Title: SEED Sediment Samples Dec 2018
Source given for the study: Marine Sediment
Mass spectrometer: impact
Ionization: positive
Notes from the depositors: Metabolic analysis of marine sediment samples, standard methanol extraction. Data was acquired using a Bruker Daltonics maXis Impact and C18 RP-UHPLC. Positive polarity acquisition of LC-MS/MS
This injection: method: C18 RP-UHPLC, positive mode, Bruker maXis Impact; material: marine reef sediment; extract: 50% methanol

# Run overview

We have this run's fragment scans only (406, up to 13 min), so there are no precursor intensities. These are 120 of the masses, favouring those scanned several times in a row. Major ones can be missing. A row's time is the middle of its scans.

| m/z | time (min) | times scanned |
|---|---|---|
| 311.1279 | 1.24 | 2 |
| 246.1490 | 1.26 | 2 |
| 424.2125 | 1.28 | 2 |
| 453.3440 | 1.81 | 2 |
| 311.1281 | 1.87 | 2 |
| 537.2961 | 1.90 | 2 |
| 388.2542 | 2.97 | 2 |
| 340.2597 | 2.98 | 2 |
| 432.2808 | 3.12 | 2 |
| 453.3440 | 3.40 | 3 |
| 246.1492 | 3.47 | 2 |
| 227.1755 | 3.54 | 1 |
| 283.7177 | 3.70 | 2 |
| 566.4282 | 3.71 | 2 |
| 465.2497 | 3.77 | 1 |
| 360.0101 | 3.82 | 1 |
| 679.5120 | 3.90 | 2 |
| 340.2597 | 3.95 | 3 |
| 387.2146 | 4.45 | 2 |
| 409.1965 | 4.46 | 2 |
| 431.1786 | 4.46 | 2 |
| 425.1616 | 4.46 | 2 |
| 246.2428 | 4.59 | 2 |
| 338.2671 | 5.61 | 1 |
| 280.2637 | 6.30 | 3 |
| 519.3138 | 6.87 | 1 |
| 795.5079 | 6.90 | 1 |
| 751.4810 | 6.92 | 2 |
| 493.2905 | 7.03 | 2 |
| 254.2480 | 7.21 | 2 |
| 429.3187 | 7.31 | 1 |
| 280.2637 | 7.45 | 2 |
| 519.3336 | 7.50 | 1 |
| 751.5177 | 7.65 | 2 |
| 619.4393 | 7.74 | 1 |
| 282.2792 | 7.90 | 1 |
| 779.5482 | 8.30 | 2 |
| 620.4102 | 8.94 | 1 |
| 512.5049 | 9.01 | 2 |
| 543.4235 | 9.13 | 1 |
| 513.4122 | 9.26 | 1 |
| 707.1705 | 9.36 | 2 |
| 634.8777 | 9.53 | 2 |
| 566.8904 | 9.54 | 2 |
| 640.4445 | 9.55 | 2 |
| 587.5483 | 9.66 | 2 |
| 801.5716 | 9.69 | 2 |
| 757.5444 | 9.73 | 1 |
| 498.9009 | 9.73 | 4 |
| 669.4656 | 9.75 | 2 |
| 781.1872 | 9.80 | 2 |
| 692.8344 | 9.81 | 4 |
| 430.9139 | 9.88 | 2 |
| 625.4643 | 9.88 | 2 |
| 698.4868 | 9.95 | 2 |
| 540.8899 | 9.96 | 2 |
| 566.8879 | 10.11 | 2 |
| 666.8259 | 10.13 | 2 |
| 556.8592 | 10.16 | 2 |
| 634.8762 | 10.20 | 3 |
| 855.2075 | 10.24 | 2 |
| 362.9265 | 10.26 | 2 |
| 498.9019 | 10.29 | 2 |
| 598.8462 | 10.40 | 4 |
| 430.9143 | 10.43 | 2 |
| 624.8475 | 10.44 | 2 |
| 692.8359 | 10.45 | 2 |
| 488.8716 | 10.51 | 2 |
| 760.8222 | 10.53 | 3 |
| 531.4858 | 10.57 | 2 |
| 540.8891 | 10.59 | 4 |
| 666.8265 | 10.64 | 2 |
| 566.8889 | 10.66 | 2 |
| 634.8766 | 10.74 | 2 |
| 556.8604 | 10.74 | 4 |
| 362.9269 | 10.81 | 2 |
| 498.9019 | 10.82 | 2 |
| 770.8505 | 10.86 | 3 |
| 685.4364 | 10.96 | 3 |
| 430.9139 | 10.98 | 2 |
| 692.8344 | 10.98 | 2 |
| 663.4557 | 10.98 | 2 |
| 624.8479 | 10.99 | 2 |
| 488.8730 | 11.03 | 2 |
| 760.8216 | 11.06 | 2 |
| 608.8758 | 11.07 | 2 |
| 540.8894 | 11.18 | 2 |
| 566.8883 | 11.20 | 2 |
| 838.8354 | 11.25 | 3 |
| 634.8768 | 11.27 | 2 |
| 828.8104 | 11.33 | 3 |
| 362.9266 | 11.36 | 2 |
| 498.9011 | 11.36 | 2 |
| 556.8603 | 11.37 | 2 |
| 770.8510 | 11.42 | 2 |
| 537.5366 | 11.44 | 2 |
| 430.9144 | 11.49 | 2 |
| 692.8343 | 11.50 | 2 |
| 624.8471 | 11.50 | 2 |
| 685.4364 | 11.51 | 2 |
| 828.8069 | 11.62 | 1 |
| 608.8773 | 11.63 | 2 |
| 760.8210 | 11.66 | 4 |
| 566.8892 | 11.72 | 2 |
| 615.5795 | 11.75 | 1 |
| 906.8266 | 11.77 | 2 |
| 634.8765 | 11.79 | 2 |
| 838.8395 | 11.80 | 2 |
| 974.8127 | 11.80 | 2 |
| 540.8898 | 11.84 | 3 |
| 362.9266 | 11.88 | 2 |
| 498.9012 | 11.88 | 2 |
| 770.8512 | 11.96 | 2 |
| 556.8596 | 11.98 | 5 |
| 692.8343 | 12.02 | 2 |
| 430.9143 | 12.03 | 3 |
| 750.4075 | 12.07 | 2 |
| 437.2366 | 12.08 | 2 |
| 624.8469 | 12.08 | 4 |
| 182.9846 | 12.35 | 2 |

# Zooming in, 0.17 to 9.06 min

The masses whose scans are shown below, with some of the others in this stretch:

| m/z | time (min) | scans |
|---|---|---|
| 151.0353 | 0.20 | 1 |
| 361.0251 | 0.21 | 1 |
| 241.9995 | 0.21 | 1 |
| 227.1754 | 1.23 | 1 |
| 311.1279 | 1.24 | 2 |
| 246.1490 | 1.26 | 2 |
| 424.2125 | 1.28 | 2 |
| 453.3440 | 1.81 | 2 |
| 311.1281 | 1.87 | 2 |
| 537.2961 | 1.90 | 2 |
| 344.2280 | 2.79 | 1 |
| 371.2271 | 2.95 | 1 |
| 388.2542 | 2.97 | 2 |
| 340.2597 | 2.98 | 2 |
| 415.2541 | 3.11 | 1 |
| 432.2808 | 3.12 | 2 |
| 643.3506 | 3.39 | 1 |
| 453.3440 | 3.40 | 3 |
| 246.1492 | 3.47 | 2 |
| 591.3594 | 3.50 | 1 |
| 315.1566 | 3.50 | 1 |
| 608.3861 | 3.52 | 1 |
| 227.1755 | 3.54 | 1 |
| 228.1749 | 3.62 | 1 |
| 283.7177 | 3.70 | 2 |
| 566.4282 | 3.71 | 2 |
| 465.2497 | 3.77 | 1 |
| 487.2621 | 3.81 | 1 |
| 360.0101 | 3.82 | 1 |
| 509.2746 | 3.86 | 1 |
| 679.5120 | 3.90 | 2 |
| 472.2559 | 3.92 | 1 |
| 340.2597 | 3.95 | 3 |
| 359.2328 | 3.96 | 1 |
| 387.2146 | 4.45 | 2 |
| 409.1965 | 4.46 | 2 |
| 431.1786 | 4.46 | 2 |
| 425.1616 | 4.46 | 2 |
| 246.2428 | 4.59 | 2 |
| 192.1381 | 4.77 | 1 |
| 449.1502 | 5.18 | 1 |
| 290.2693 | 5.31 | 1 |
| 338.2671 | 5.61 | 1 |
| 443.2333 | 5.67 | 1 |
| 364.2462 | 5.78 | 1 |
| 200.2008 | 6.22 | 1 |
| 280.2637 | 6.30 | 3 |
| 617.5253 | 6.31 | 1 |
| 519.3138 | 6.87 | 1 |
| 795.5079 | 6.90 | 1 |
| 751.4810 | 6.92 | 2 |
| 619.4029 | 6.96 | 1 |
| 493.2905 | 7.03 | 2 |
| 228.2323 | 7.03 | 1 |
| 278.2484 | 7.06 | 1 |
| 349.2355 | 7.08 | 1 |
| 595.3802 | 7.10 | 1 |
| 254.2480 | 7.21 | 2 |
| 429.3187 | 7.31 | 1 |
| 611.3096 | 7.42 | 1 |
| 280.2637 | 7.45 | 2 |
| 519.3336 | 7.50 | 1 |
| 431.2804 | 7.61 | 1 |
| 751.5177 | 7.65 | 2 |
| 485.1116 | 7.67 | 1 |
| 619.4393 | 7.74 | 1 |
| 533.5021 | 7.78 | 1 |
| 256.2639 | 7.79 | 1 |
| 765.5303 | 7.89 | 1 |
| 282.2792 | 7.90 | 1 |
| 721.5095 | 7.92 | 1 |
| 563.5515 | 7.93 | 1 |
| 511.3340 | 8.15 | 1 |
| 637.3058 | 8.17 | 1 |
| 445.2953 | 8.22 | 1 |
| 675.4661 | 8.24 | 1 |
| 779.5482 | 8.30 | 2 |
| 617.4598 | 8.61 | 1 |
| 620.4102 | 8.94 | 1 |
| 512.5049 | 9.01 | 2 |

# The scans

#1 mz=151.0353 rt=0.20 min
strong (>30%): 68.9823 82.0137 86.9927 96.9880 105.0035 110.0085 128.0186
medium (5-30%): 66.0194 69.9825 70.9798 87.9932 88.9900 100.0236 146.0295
Likely magnesium adduct ion: MgC5H7N2O2+.

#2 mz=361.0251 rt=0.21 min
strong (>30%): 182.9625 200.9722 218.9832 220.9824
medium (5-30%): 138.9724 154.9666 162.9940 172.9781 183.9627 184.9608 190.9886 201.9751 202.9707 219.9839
Likely inorganic or metal-containing ion.

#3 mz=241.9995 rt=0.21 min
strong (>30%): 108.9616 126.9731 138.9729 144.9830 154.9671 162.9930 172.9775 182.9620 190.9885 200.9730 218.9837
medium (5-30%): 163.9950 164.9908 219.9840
Likely inorganic or metal-containing ion.

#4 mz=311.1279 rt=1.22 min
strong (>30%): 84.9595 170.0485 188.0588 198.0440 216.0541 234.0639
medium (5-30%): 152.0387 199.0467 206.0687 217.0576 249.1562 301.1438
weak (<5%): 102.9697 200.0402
Likely calcium adduct ion: CaC13H23N2O4+.

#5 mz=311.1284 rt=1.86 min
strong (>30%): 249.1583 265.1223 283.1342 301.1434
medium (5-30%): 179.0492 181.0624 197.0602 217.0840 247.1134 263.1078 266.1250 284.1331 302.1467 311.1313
Precursor loses CO to 283.1342, CH2O2 to 265.1223.

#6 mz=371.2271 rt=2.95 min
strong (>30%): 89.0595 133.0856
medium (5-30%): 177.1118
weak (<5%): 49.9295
Fragments: 133.0856 C6H13O3+, 89.0595 C4H9O2+. C16H34O9, seen as [M+H]+; assigned to Octaethylene glycol, OCCOCCOCCOCCOCCOCCOCCOCCO. Likely class: Organooxygen compounds.
Possible structures for C16H34O9 [M+H]+ (probability): Octaethylene glycol, OCCOCCOCCOCCOCCOCCOCCOCCO, p=0.92; not listed, p=0.08

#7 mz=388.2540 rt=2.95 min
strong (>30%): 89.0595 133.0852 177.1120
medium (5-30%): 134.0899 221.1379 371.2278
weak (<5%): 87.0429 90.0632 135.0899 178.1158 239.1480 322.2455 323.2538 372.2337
Comes out with scan 6, and the two masses fit one molecule, C16H34O9, as [M+H]+ there and [M+NH4]+ here. Fragments: 133.0852 C6H13O3+, 89.0595 C4H9O2+. [M+NH4]+ of C16H34O9, probably Octaethylene glycol, OCCOCCOCCOCCOCCOCCOCCOCCO. Likely class: Organooxygen compounds.
Possible structures for C16H34O9 [M+NH4]+ (probability): Octaethylene glycol, OCCOCCOCCOCCOCCOCCOCCOCCO, p=0.89; not listed, p=0.11

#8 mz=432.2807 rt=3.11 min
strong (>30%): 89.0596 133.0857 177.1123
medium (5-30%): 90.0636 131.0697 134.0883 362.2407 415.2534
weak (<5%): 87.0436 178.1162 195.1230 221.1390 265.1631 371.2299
[M+NH4]+ of C18H38O10, probably Nonaethylene glycol, OCCOCCOCCOCCOCCOCCOCCOCCOCCO. Likely class: Organooxygen compounds.
Possible structures for C18H38O10 [M+NH4]+ (probability): Nonaethylene glycol, OCCOCCOCCOCCOCCOCCOCCOCCOCCO, p=0.87; not listed, p=0.13

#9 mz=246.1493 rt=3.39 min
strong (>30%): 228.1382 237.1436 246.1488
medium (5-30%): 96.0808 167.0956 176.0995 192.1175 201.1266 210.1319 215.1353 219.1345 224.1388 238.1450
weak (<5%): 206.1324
Precursor loses H2O to 228.1382, CH3NO to 201.1266. Small ions: 96.0808 C6H10N+.

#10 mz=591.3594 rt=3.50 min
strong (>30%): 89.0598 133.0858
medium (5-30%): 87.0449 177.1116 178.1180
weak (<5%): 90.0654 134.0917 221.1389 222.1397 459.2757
[M+H]+, C26H54O14, OCCOCCOCCOCCOCCOCCOCCOCCOCCOCCOCCOCCOCCO, HO-PEG13-OH [level 2]

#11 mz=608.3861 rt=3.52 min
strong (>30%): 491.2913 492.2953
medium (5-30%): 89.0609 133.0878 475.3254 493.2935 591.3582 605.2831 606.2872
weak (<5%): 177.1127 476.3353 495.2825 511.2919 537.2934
Appears at about the same time as scan 10, and the two masses fit one molecule, C26H54O14, as [M+H]+ there and [M+NH4]+ here. The ion is then C26H58NO14+.

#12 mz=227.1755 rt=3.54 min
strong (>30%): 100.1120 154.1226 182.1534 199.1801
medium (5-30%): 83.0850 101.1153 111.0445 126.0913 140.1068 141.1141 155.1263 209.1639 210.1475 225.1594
[M+H]+ of C12H22N2O2; best candidate, uncertain: 1,8-diazacyclotetradecane-2,7-dione, O=C1CCCCC(=O)NCCCCCCN1.
Possible structures for C12H22N2O2 [M+H]+ (probability): 1,8-diazacyclotetradecane-2,7-dione, O=C1CCCCC(=O)NCCCCCCN1, p=0.58; not listed, p=0.42

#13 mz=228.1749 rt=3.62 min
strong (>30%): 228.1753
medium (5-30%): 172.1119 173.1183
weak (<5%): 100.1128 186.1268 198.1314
Composition C16H22N+; not identified further. A better scan would help confirm this.

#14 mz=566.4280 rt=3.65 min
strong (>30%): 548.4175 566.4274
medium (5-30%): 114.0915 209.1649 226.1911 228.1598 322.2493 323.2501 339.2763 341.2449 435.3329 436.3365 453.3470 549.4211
C30H56N5O5+; most likely C30H55N5O5 as [M+H]+. No structure assigned.
Possible structures for C30H55N5O5 [M+H]+ (probability): O=C1CCCCCNC(=O)CCCCCNC(=O)CCCCCNC(=O)CCCCCNC(=O)CCCCCN1, p=0.45; not listed, p=0.55

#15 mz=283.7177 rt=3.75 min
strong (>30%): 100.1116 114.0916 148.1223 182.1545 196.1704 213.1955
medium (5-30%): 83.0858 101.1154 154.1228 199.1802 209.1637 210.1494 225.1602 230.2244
Small ions: 83.0858 C6H11+.

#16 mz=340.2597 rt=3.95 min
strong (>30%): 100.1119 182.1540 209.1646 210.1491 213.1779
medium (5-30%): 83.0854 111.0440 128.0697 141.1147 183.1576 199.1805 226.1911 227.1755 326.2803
Tentative composition C18H34N3O3+.
Possible structures for C18H33N3O3 [M+H]+ (probability): O=C1CCCCCNC(=O)CCCCC(=O)NCCCCCCN1 (in silico), p=0.23; not listed, p=0.77

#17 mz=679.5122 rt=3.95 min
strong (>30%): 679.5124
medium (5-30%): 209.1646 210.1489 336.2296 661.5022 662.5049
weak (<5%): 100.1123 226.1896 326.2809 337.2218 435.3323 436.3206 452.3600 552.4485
[M+H]+ of C36H66N6O6; best candidate, uncertain: O=C1CCCCC(=O)NCCCCCCNC(=O)CCCCC(=O)NCCCCCCNC(=O)CCCCC(=O)NCCCCCCN1.
Possible structures for C36H66N6O6 [M+H]+ (probability): O=C1CCCCC(=O)NCCCCCCNC(=O)CCCCC(=O)NCCCCCCNC(=O)CCCCC(=O)NCCCCCCN1, p=0.60; not listed, p=0.40

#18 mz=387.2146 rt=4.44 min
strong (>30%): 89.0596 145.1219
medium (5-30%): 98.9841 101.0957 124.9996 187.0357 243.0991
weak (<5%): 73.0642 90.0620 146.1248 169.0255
Fragments: 243.0991 C8H20O6P+, 187.0357 C4H12O6P+, 145.1219 C8H17O2+, 101.0957 C6H13O+, 98.9841 H4O4P+, 89.0596 C4H9O2+. [M+H]+ of C16H35O8P, probably bis[2-(2-butoxyethoxy)ethyl] hydrogen phosphate, CCCCOCCOCCOP(=O)(O)OCCOCCOCCCC. Likely class: Organic phosphoric acids and derivatives.
Possible structures for C16H35O8P [M+H]+ (probability): bis[2-(2-butoxyethoxy)ethyl] hydrogen phosphate, CCCCOCCOCCOP(=O)(O)OCCOCCOCCCC, p=0.70; not listed, p=0.30

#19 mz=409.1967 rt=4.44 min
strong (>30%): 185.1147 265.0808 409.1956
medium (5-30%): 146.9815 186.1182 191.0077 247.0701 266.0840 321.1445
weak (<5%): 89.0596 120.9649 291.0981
Appears at about the same time as scan 18, and the two masses fit one molecule, C16H35O8P, as [M+H]+ there and [M+Na]+ here. Peaks explained: 265.0808 C8H19NaO6P+, 185.1147 C8H18NaO3+. [M+Na]+ of C16H35O8P; best candidate, uncertain: bis[2-(2-butoxyethoxy)ethyl] hydrogen phosphate, CCCCOCCOCCOP(=O)(O)OCCOCCOCCCC. Likely class: Organic phosphoric acids and derivatives.
Possible structures for C16H35O8P [M+Na]+ (probability): bis[2-(2-butoxyethoxy)ethyl] hydrogen phosphate, CCCCOCCOCCOP(=O)(O)OCCOCCOCCCC, p=0.69; not listed, p=0.31

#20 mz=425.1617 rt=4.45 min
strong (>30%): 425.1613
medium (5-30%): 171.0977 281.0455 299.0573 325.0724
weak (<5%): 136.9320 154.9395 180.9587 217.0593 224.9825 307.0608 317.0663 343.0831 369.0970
Likely metal adduct ion.

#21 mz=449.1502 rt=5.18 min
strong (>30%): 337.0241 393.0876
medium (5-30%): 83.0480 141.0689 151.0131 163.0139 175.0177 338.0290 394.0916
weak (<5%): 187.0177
[M+H]+ of C19H30O8P2; best candidate, uncertain: CC(C)(C)c1ccc(OP2(=O)OCC3(COP(=O)(O)OC3)CO2)c(C(C)(C)C)c1.
Possible structures for C19H30O8P2 [M+H]+ (probability): CC(C)(C)c1ccc(OP2(=O)OCC3(COP(=O)(O)OC3)CO2)c(C(C)(C)C)c1, p=0.55; not listed, p=0.45

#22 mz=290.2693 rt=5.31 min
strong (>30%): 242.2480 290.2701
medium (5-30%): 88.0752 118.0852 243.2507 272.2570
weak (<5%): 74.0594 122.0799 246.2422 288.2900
C16H36NO3+; most likely C16H35NO3 as [M+H]+. No structure assigned. Likely class: Organonitrogen compounds.
Possible structures for C16H35NO3 [M+H]+ (probability): N,N-bis(2-hydroxyethyl)dodecan-1-amine oxide, CCCCCCCCCCCC[N+]([O-])(CCO)CCO, p=0.46; not listed, p=0.54

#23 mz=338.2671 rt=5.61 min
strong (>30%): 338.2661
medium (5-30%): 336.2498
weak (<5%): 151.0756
Tentative composition C18H37NNaO3+. This ion alone may not settle the call.

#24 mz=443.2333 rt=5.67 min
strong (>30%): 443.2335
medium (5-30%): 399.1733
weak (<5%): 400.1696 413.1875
Composition C28H31N2O3+; not identified further. A better scan would help confirm this.

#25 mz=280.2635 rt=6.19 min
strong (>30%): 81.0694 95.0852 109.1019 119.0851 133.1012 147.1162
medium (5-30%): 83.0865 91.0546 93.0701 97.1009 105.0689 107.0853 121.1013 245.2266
Composition C18H34NO+; not identified further. Likely class: Fatty Acyls.

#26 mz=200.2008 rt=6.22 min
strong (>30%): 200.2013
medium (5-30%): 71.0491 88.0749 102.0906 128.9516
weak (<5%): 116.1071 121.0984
Tentatively Dodecanamide, CCCCCCCCCCCC(N)=O or a related isomer (C12H25NO, [M+H]+).

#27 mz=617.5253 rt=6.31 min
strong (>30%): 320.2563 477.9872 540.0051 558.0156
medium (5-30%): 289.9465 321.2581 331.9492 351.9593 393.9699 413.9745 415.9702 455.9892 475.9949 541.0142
Tentative composition C36H70N2NaO4+. Some main peaks are unassigned, so the spectrum may be mixed.

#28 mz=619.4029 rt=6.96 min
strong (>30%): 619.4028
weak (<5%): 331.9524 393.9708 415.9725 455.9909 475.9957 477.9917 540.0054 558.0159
Tentative composition C30H60NaO11+.

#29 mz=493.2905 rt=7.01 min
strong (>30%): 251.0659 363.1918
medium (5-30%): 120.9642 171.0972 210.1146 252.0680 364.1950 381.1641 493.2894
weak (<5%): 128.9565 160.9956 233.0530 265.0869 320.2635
C22H47NaO8P+; most likely C22H47O8P as [M+Na]+. No structure assigned.

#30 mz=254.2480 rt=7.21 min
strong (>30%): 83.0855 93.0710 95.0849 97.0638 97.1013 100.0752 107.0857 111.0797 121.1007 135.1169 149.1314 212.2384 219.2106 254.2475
C16H32NO+; most likely C16H31NO as [M+H]+. No structure assigned. Likely class: Fatty Acyls.

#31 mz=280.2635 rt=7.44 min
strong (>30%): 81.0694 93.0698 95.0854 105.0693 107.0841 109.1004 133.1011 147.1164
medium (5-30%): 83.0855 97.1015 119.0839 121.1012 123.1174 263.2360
Composition C18H34NO+; not identified further. Likely class: Fatty Acyls.

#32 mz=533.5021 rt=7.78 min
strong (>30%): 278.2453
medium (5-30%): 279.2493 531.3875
Tentative composition C32H66N2NaO2+.

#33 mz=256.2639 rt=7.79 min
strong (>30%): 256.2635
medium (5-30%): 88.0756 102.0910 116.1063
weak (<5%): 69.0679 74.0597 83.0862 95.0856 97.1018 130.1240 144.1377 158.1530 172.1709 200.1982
Likely Palmitamide, CCCCCCCCCCCCCCCC(N)=O or a close isomer (C16H33NO, [M+H]+). Likely class: Fatty Acyls.

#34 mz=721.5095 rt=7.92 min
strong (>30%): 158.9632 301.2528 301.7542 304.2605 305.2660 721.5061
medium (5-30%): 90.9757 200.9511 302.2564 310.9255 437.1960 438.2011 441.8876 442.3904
Composition C38H73O12+; not identified further. A better scan would help confirm this.

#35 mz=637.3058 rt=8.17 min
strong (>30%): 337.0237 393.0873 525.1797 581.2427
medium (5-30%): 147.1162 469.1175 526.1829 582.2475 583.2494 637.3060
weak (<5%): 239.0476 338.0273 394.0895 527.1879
Assigned ions: 581.2427 C29H43O8P2+, 525.1797 C25H35O8P2+. Tentative composition C33H51O8P2+.
Possible structures for C33H50O8P2 [M+H]+ (probability): CC(C)(C)c1ccc(OP2(=O)OCC3(CO2)COP(=O)(Oc2ccc(C(C)(C)C)cc2C(C)(C)C)OC3)c(C(C)(C)C)c1, p=0.47; not listed, p=0.53

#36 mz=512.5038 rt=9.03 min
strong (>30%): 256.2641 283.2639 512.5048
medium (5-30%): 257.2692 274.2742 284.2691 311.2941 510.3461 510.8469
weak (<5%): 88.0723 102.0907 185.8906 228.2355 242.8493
Composition C32H66NO3+; not identified further. A better scan would help confirm this.

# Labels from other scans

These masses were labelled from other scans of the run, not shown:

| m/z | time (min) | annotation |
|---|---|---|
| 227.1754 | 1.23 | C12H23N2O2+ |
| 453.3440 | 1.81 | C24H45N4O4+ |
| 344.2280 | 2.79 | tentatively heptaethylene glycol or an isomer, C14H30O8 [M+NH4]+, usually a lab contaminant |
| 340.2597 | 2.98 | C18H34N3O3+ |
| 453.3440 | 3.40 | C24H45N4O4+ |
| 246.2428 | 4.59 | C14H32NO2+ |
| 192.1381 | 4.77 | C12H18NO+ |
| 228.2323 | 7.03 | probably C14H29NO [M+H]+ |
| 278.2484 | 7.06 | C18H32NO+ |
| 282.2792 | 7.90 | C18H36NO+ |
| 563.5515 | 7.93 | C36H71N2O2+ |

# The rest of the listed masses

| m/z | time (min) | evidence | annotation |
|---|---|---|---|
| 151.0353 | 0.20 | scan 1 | probably a magnesium adduct ion |
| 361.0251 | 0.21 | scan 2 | probably an inorganic or metal-containing ion |
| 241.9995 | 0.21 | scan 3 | probably an inorganic or metal-containing ion |
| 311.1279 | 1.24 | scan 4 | probably a calcium adduct ion |
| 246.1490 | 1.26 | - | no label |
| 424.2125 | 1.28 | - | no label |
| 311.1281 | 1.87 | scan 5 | no label |
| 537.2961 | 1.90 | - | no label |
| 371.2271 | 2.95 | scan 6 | Octaethylene glycol, C16H34O9 [M+H]+, usually a lab contaminant |
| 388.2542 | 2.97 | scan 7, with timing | probably [M+NH4]+ of the molecule that gives 371.2271 (Octaethylene glycol), usually a lab contaminant |
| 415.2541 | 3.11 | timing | probably [M+H]+ of the molecule that gives 432.2808 (likely Nonaethylene glycol), usually a lab contaminant |
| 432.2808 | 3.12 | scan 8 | likely Nonaethylene glycol, C18H38O10 [M+NH4]+, usually a lab contaminant |
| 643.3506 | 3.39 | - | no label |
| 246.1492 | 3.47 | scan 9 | no label |
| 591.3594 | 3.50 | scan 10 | putatively HO-PEG13-OH, C26H54O14 [M+H]+, usually a lab contaminant |
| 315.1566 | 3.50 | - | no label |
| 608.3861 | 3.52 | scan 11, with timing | probably [M+NH4]+ of the molecule that gives 591.3594 (putatively HO-PEG13-OH), usually a lab contaminant |
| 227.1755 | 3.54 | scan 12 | tentatively 1,8-diazacyclotetradecane-2,7-dione, C12H22N2O2 [M+H]+, usually a lab contaminant |
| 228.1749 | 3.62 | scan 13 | probably C16H22N+ |
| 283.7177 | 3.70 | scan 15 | no label |
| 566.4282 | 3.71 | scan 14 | probably C30H55N5O5 [M+H]+ |
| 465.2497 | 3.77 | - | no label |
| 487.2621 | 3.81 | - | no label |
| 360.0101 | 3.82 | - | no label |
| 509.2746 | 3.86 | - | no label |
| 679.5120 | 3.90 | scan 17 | tentatively O=C1CCCCC(=O)NCCCCCCNC(=O)CCCCC(=O)NCCCCCCNC(=O)CCCCC(=O)NCCCCCCN1, C36H66N6O6 [M+H]+, usually a lab contaminant |
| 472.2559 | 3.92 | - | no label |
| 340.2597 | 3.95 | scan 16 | tentatively C18H34N3O3+ |
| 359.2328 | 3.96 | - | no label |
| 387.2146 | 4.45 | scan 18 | likely bis[2-(2-butoxyethoxy)ethyl] hydrogen phosphate, C16H35O8P [M+H]+, usually a lab contaminant |
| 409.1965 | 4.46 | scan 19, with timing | probably [M+Na]+ of the molecule that gives 387.2146 (C16H35O8P), usually a lab contaminant |
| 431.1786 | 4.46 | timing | probably [M+2Na-H]+ of the molecule that gives 387.2146 (C16H35O8P), usually a lab contaminant |
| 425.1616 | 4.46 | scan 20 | probably a metal adduct ion |
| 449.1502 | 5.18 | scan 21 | tentatively CC(C)(C)c1ccc(OP2(=O)OCC3(COP(=O)(O)OC3)CO2)c(C(C)(C)C)c1, C19H30O8P2 [M+H]+, usually a lab contaminant |
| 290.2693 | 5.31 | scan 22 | probably C16H35NO3 [M+H]+ |
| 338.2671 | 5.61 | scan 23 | tentatively C18H37NNaO3+ |
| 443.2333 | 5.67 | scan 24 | probably C28H31N2O3+ |
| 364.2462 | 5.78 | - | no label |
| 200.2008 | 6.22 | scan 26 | tentatively Dodecanamide or an isomer, C12H25NO [M+H]+, usually a lab contaminant |
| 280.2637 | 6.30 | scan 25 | C18H34NO+ |
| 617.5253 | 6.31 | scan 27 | tentatively C36H70N2NaO4+ (the spectrum may be mixed) |
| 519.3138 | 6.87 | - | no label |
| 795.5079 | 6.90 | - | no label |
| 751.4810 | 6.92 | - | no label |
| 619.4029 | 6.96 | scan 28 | tentatively C30H60NaO11+ |
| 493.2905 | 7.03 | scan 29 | probably C22H47O8P [M+Na]+ |
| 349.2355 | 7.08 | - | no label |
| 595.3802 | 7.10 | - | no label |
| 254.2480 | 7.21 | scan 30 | probably C16H31NO [M+H]+ |
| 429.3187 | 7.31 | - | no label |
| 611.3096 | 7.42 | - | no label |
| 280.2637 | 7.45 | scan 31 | C18H34NO+ |
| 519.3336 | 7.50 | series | probably a PEG-type polymer or detergent, one of a series 44.026 Da apart in neutral mass |
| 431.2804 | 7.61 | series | probably a PEG-type polymer or detergent, one of a series 44.026 Da apart in neutral mass |
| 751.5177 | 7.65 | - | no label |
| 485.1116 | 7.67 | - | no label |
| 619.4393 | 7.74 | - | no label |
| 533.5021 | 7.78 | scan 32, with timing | probably [2M+Na]+ of the molecule that gives 256.2639 (likely Palmitamide or an isomer), usually a lab contaminant |
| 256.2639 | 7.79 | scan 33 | likely Palmitamide or an isomer, C16H33NO [M+H]+, usually a lab contaminant |
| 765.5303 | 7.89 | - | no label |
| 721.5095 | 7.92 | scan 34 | probably C38H73O12+ |
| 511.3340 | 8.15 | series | probably a PEG-type polymer or detergent, one of a series 44.026 Da apart in neutral mass |
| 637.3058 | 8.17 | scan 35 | tentatively C33H51O8P2+ |
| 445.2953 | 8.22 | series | probably a PEG-type polymer or detergent, one of a series 44.026 Da apart in neutral mass |
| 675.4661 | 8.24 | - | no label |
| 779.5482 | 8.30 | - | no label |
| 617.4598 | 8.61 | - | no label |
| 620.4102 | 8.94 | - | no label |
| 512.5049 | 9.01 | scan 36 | probably C32H66NO3+ |

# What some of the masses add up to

- At 2.95 min, 2 masses probably come from one molecule, Octaethylene glycol (C16H34O9), usually a lab contaminant: 371.2271 [M+H]+ and 388.2542 [M+NH4]+.
- At 3.12 min, 2 masses probably come from one molecule, likely Nonaethylene glycol (C18H38O10), usually a lab contaminant: 432.2808 [M+NH4]+ and 415.2541 [M+H]+.
- At 3.50 min, 2 masses probably come from one molecule, putatively HO-PEG13-OH (C26H54O14), usually a lab contaminant: 591.3594 [M+H]+ and 608.3861 [M+NH4]+.
- At 4.45 min, 3 masses probably come from one molecule, likely bis[2-(2-butoxyethoxy)ethyl] hydrogen phosphate (C16H35O8P), usually a lab contaminant: 387.2146 [M+H]+, 409.1965 [M+Na]+ and 431.1786 [M+2Na-H]+.
- At 7.79 min, 2 masses probably come from one molecule, likely Palmitamide or an isomer (C16H33NO), usually a lab contaminant: 256.2639 [M+H]+ and 533.5021 [2M+Na]+.